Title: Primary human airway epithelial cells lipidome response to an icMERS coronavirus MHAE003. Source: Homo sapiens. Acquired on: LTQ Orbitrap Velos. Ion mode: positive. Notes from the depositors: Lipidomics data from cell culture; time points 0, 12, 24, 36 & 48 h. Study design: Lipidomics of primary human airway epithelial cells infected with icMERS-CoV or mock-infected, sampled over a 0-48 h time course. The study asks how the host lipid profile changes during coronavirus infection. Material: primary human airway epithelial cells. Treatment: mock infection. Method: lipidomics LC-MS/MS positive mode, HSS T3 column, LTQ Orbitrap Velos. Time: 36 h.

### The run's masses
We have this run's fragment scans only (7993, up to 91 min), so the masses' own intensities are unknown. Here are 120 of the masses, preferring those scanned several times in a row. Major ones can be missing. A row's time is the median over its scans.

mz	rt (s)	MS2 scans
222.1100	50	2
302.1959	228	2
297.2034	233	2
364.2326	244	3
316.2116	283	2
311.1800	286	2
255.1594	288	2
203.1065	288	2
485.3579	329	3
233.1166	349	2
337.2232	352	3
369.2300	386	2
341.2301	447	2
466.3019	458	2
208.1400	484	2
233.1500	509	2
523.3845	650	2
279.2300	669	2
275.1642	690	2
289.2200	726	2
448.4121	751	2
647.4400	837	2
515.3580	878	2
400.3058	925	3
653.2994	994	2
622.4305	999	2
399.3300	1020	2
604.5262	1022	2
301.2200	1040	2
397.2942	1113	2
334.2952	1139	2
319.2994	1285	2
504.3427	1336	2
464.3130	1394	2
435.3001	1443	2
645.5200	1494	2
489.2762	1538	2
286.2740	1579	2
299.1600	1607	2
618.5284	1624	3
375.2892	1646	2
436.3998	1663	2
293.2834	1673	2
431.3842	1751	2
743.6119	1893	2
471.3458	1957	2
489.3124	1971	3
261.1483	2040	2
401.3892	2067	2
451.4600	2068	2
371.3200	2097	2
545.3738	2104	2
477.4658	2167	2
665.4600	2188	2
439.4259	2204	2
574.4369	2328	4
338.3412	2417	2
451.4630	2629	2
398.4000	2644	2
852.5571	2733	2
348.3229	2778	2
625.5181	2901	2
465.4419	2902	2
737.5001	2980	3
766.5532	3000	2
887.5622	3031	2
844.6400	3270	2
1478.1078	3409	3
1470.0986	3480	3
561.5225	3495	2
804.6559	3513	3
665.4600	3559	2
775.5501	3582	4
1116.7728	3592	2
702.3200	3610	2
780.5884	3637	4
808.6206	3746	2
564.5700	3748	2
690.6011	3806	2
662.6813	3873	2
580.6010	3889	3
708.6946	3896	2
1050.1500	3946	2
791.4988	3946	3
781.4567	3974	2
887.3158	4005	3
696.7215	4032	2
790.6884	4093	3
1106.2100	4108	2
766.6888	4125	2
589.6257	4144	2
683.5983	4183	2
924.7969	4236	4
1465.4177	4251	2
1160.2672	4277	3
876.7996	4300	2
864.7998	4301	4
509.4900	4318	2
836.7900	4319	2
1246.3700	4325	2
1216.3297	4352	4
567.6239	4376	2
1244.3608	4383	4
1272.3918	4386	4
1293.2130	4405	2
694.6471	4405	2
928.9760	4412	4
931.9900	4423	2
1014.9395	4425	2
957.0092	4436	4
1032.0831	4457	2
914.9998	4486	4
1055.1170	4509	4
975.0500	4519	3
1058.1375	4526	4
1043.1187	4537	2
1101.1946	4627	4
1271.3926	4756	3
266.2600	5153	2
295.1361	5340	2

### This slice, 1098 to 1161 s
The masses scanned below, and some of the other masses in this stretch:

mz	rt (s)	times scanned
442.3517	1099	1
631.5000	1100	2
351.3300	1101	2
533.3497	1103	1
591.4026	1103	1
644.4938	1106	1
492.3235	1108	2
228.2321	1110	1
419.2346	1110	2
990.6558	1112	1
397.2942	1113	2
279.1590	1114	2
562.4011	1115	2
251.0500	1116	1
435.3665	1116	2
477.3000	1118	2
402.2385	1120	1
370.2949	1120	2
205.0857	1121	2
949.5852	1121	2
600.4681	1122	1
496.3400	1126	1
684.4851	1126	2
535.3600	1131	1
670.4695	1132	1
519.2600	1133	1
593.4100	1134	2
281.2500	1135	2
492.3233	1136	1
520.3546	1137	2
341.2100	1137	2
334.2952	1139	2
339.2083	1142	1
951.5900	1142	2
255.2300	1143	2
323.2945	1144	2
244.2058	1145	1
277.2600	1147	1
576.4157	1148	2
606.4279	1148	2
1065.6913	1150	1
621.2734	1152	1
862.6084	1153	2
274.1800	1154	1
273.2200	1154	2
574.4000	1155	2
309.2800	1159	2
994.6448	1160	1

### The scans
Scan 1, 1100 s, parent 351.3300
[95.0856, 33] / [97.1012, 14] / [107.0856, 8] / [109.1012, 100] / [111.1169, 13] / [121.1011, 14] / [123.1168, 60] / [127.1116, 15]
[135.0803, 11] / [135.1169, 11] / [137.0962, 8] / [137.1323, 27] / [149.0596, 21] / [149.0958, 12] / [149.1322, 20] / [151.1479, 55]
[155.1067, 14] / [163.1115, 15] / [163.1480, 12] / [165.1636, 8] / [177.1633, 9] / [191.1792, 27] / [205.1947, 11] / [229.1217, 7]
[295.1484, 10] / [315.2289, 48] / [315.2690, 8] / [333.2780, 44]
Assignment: Low-mass fragments fit 151.1479 C11H19+, 149.1322 C11H17+, 137.1323 C10H17+, 135.1169 C10H15+, 123.1168 C9H15+, 121.1011 C9H13+, 111.1169 C8H15+, 109.1012 C8H13+, 107.0856 C8H11+, 97.1012 C7H13+, 95.0856 C7H11+.

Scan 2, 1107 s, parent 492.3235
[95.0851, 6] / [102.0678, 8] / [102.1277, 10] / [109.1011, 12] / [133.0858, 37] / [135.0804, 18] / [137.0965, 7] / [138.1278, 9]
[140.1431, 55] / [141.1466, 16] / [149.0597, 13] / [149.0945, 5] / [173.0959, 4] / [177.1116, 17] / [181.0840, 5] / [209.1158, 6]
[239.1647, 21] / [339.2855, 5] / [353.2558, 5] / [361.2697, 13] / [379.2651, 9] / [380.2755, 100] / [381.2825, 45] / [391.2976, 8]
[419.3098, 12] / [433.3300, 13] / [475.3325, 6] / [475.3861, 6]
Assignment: Best ion formula, uncertain: C28H47NO4P+. Another ion of the same compound would help confirm this.

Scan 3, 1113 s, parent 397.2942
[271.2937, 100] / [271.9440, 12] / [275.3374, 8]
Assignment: The ion is C23H41O5+. A better scan would help confirm this. Much of the strong signal is not assigned to this ion.

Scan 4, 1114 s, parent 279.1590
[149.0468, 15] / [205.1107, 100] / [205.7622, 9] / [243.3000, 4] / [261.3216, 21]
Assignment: The ion is C16H23O4+. A better scan would help confirm this. Much of the strong signal is not assigned to this ion.

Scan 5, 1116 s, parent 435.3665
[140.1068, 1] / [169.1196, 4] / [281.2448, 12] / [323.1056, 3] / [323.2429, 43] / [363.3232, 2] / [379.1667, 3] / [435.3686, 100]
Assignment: Candidate ion formulas, none certain: C25H47N4O2+ 0.12.

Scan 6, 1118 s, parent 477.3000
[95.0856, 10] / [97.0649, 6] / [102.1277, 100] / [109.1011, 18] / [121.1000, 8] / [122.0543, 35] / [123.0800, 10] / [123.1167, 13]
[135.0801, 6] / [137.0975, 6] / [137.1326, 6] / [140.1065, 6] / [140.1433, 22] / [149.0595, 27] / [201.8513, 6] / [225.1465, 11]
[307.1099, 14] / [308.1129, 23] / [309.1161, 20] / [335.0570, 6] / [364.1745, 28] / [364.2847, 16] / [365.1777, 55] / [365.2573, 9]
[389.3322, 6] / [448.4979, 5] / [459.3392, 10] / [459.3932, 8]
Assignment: Low-mass fragments fit 140.1433 C9H18N+, 137.1326 C10H17+, 123.1167 C9H15+, 109.1011 C8H13+, 102.1277 C6H16N+, 95.0856 C7H11+.

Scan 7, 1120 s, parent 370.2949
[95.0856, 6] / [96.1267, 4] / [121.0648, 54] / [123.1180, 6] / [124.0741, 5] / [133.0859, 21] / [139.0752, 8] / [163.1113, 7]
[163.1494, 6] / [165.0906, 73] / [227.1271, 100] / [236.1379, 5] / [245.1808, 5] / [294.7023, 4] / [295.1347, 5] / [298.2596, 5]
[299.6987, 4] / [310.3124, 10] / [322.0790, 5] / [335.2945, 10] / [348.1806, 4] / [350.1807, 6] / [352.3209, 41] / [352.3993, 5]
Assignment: Candidate ion formulas, none certain: C21H40NO4+ 0.79. Assuming C21H40NO4+: fragments: 227.1271 C12H19O4+, 165.0906 C10H13O2+, 163.1494 C12H19+, 163.1113 C11H15O+, 139.0752 C8H11O2+, 123.1180 C9H15+, 121.0648 C8H9O+, 95.0856 C7H11+. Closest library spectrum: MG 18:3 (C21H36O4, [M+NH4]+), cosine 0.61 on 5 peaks; too weak to name it.

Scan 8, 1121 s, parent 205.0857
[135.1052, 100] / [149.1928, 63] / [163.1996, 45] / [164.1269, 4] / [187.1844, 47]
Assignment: The ion is C12H13O3+. A better scan would help confirm this. Much of the strong signal is not assigned to this ion.

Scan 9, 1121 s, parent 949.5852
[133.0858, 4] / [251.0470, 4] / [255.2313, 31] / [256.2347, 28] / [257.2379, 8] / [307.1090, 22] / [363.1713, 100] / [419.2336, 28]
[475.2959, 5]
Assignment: Best ion formula, uncertain: C56H87O8P2+.
Peak formulas, by exact mass:
- 255.2313 C16H31O2+

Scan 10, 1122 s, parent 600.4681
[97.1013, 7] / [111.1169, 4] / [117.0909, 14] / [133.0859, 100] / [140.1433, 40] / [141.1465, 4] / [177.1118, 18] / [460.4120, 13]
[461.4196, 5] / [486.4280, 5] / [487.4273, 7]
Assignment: The ion is C30H66NO10+. Likely class: Organooxygen compounds.
Peak formulas, by exact mass:
- 97.1013 C7H13+
- 111.1169 C8H15+
- 117.0909 C6H13O2+
- 133.0859 C6H13O3+
- 177.1118 C8H17O4+
- 461.4196 C27H57O5+

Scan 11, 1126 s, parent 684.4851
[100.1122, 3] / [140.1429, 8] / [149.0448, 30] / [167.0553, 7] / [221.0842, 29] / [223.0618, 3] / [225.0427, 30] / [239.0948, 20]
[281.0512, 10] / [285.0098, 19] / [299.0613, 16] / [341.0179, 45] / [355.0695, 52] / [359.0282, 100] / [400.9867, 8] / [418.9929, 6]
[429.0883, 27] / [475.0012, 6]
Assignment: Reads as siloxane background ion.

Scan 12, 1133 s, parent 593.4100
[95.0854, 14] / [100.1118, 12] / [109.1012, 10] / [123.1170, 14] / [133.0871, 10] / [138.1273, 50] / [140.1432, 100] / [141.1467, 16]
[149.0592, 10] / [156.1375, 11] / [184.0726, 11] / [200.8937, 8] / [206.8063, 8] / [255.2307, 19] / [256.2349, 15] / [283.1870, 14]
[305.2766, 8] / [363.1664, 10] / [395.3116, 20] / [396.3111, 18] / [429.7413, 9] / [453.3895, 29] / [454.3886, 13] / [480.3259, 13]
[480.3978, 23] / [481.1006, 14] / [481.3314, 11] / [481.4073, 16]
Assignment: Low-mass fragments fit 140.1432 C9H18N+, 123.1170 C9H15+, 109.1012 C8H13+, 100.1118 C6H14N+, 95.0854 C7H11+.

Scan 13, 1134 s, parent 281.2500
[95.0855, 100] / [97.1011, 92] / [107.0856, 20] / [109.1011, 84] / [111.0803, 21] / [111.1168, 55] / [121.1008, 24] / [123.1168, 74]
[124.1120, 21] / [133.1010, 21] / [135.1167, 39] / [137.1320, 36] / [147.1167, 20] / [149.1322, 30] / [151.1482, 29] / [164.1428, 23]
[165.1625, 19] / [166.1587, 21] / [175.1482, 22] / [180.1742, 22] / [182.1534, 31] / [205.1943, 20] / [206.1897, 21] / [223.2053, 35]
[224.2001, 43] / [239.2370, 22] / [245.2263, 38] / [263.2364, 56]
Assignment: No annotation.

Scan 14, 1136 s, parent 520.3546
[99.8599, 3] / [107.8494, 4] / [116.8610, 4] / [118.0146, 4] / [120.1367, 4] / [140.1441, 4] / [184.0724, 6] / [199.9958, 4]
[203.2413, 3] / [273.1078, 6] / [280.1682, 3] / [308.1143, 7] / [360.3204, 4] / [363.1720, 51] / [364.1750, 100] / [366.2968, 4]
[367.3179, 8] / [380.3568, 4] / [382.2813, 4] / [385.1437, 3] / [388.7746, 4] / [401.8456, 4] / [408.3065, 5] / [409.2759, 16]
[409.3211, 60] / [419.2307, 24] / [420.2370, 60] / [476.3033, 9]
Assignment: Best ion formula, uncertain: C30H51NO4P+. A better scan would help confirm this.

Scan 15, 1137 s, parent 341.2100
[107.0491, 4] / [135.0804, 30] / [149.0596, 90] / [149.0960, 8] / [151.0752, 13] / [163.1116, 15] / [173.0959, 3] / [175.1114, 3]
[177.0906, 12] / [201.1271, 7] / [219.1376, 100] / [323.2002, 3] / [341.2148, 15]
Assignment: Ion C22H29O3+, likely [M+H]+ of C22H28O3; structure open.
Peak formulas, by exact mass:
- 135.0804 C9H11O+
- 149.0596 C9H9O2+
- 149.0960 C10H13O+
- 151.0752 C9H11O2+
- 163.1116 C11H15O+
- 177.0906 C11H13O2+
- 201.1271 C14H17O+
- 219.1376 C14H19O2+
- 341.2148 precursor

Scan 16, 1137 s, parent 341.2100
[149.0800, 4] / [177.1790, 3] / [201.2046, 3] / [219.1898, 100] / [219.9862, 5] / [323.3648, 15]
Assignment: The ion is C22H29O3+. A better scan would help confirm this. Much of the strong signal is not assigned to this ion.

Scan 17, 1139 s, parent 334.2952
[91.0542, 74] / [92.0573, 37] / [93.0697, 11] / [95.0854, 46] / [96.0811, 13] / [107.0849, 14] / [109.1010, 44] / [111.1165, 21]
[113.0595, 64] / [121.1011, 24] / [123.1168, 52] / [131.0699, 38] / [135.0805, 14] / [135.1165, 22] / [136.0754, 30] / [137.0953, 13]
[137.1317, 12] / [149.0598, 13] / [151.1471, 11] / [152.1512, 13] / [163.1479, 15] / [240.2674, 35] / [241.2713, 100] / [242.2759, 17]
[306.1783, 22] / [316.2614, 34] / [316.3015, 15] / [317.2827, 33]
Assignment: Best ion formula, uncertain: C18H40NO4+. The call may need more than this one scan.
Peak formulas, by exact mass:
- 91.0542 C7H7+
- 93.0697 C7H9+
- 95.0854 C7H11+
- 96.0811 C6H10N+
- 107.0849 C8H11+
- 109.1010 C8H13+
- 111.1165 C8H15+
- 113.0595 C6H9O2+
- 121.1011 C9H13+
- 123.1168 C9H15+
- 131.0699 C6H11O3+
- 135.0805 C9H11O+
- 135.1165 C10H15+
- 137.0953 C9H13O+
- 137.1317 C10H17+
- 151.1471 C11H19+
- 163.1479 C12H19+
- 240.2674 C16H34N+ loss of C2H6O4

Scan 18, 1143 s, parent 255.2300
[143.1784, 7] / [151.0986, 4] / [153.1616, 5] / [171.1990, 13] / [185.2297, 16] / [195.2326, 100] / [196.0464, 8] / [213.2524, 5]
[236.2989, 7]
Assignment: Best ion formula, uncertain: C16H31O2+. A better scan would help confirm this.

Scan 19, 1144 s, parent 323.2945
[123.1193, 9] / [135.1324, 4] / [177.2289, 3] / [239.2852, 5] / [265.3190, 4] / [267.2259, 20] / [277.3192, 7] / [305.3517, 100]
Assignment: The ion is C21H39O2+. A better scan would help confirm this. Much of the strong signal is not assigned to this ion.

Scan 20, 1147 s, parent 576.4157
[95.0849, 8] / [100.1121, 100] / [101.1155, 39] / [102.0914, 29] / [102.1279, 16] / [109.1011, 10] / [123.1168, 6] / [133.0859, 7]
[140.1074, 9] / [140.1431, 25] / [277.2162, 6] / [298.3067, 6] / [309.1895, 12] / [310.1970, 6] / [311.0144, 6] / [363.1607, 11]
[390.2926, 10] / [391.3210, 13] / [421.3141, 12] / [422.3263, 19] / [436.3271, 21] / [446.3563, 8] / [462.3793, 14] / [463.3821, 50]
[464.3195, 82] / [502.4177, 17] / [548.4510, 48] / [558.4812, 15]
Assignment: Mass differences fit C2H2O3 to 502.4177. Low-mass fragments fit 140.1431 C9H18N+, 123.1168 C9H15+, 109.1011 C8H13+, 102.1279 C6H16N+, 100.1121 C6H14N+.

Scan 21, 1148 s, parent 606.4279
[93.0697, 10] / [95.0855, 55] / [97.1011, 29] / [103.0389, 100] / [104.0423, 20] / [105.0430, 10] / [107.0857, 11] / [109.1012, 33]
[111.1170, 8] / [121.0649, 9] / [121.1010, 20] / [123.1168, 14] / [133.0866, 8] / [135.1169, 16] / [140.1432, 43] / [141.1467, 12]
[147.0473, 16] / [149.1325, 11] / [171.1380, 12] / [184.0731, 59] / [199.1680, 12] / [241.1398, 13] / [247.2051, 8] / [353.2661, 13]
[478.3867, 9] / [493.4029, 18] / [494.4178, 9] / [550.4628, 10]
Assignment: Low-mass fragments fit 149.1325 C11H17+, 140.1432 C9H18N+, 135.1169 C10H15+, 123.1168 C9H15+, 121.1010 C9H13+, 111.1170 C8H15+, 109.1012 C8H13+, 107.0857 C8H11+, 103.0389 C4H7O3+, 97.1011 C7H13+, 95.0855 C7H11+, 93.0697 C7H9+.

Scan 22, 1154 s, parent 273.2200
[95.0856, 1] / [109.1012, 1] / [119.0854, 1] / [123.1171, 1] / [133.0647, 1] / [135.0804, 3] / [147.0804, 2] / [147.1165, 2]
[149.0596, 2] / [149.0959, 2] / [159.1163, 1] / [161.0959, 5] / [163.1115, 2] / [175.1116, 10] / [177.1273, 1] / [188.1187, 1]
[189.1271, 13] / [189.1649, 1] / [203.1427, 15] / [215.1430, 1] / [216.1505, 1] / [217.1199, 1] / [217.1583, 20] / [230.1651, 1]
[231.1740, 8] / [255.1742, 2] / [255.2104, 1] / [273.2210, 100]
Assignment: Ion C19H29O+, likely [M+H]+ of C19H28O; structure open. Likely class: Prenol lipids.
Peak formulas, by exact mass:
- 95.0856 C7H11+
- 109.1012 C8H13+
- 135.0804 C9H11O+
- 147.0804 C10H11O+
- 147.1165 C11H15+
- 149.0959 C10H13O+
- 161.0959 C11H13O+
- 163.1115 C11H15O+
- 175.1116 C12H15O+ loss of C7H14
- 189.1271 C13H17O+ loss of C6H12
- 203.1427 C14H19O+ loss of C5H10
- 215.1430 C15H19O+ loss of C4H10
- 217.1583 C15H21O+ loss of C4H8
- 231.1740 C16H23O+ loss of C3H6
- 255.2104 C19H27+ loss of H2O
- 273.2210 precursor

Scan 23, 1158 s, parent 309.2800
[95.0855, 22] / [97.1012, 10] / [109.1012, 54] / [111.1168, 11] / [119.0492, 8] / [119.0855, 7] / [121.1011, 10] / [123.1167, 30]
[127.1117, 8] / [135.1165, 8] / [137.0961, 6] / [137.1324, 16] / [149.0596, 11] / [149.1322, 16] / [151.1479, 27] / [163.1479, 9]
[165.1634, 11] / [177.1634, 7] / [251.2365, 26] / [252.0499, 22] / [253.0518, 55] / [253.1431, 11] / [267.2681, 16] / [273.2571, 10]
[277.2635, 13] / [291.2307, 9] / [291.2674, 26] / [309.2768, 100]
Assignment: Ion C20H37O2+, likely [M+H]+ of C20H36O2; structure open.
Peak formulas, by exact mass:
- 95.0855 C7H11+
- 97.1012 C7H13+
- 109.1012 C8H13+
- 111.1168 C8H15+
- 119.0855 C9H11+
- 121.1011 C9H13+
- 123.1167 C9H15+
- 127.1117 C8H15O+
- 135.1165 C10H15+
- 137.0961 C9H13O+
- 137.1324 C10H17+
- 149.1322 C11H17+
- 151.1479 C11H19+
- 163.1479 C12H19+
- 165.1634 C12H21+
- 177.1634 C13H21+
- 251.2365 C17H31O+ loss of C3H6O
- 267.2681 C18H35O+ loss of C2H2O
- 273.2571 C20H33+ loss of 2 H2O
- 291.2674 C20H35O+ loss of H2O
- 309.2768 precursor

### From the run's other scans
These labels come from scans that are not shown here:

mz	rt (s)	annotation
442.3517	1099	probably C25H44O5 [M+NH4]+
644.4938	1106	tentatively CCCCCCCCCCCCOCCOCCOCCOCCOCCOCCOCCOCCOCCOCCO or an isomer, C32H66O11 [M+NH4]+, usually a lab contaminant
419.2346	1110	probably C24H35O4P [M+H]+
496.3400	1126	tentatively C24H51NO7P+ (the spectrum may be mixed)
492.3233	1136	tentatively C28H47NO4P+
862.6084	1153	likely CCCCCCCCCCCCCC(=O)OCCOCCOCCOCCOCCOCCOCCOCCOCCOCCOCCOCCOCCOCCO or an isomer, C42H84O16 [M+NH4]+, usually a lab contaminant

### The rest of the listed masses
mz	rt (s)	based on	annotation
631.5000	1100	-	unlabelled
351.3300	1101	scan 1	unlabelled
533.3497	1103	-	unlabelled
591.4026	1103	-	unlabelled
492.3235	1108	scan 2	tentatively C28H47NO4P+
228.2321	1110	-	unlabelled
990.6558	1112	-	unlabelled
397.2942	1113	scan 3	probably C23H41O5+ (the spectrum may be mixed)
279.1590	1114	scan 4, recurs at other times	probably C16H23O4+ (the spectrum may be mixed) (perhaps background, or a peak's tail)
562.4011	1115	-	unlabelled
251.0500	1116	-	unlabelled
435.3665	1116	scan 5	unlabelled
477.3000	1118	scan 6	unlabelled
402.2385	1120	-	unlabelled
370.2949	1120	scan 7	unlabelled
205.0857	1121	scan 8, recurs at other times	probably C12H13O3+ (the spectrum may be mixed) (perhaps background, or a peak's tail)
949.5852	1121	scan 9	tentatively C56H87O8P2+
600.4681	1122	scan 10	C30H66NO10+
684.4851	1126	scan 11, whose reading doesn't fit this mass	unlabelled
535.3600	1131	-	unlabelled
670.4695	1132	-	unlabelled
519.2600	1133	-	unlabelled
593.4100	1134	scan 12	unlabelled
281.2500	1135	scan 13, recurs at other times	unlabelled (perhaps background, or a peak's tail)
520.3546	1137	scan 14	tentatively C30H51NO4P+
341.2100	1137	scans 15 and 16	probably C22H28O3 [M+H]+
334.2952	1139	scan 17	tentatively C18H40NO4+
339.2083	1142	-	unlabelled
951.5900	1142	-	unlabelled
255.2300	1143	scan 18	tentatively C16H31O2+
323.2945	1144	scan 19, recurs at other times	probably C21H39O2+ (the spectrum may be mixed) (perhaps background, or a peak's tail)
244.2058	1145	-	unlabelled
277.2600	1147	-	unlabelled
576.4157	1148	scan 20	unlabelled
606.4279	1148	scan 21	unlabelled
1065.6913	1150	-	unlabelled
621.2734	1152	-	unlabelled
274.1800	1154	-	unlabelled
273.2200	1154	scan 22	probably C19H28O [M+H]+
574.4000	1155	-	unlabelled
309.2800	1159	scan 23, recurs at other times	probably C20H36O2 [M+H]+ (perhaps background, or a peak's tail)
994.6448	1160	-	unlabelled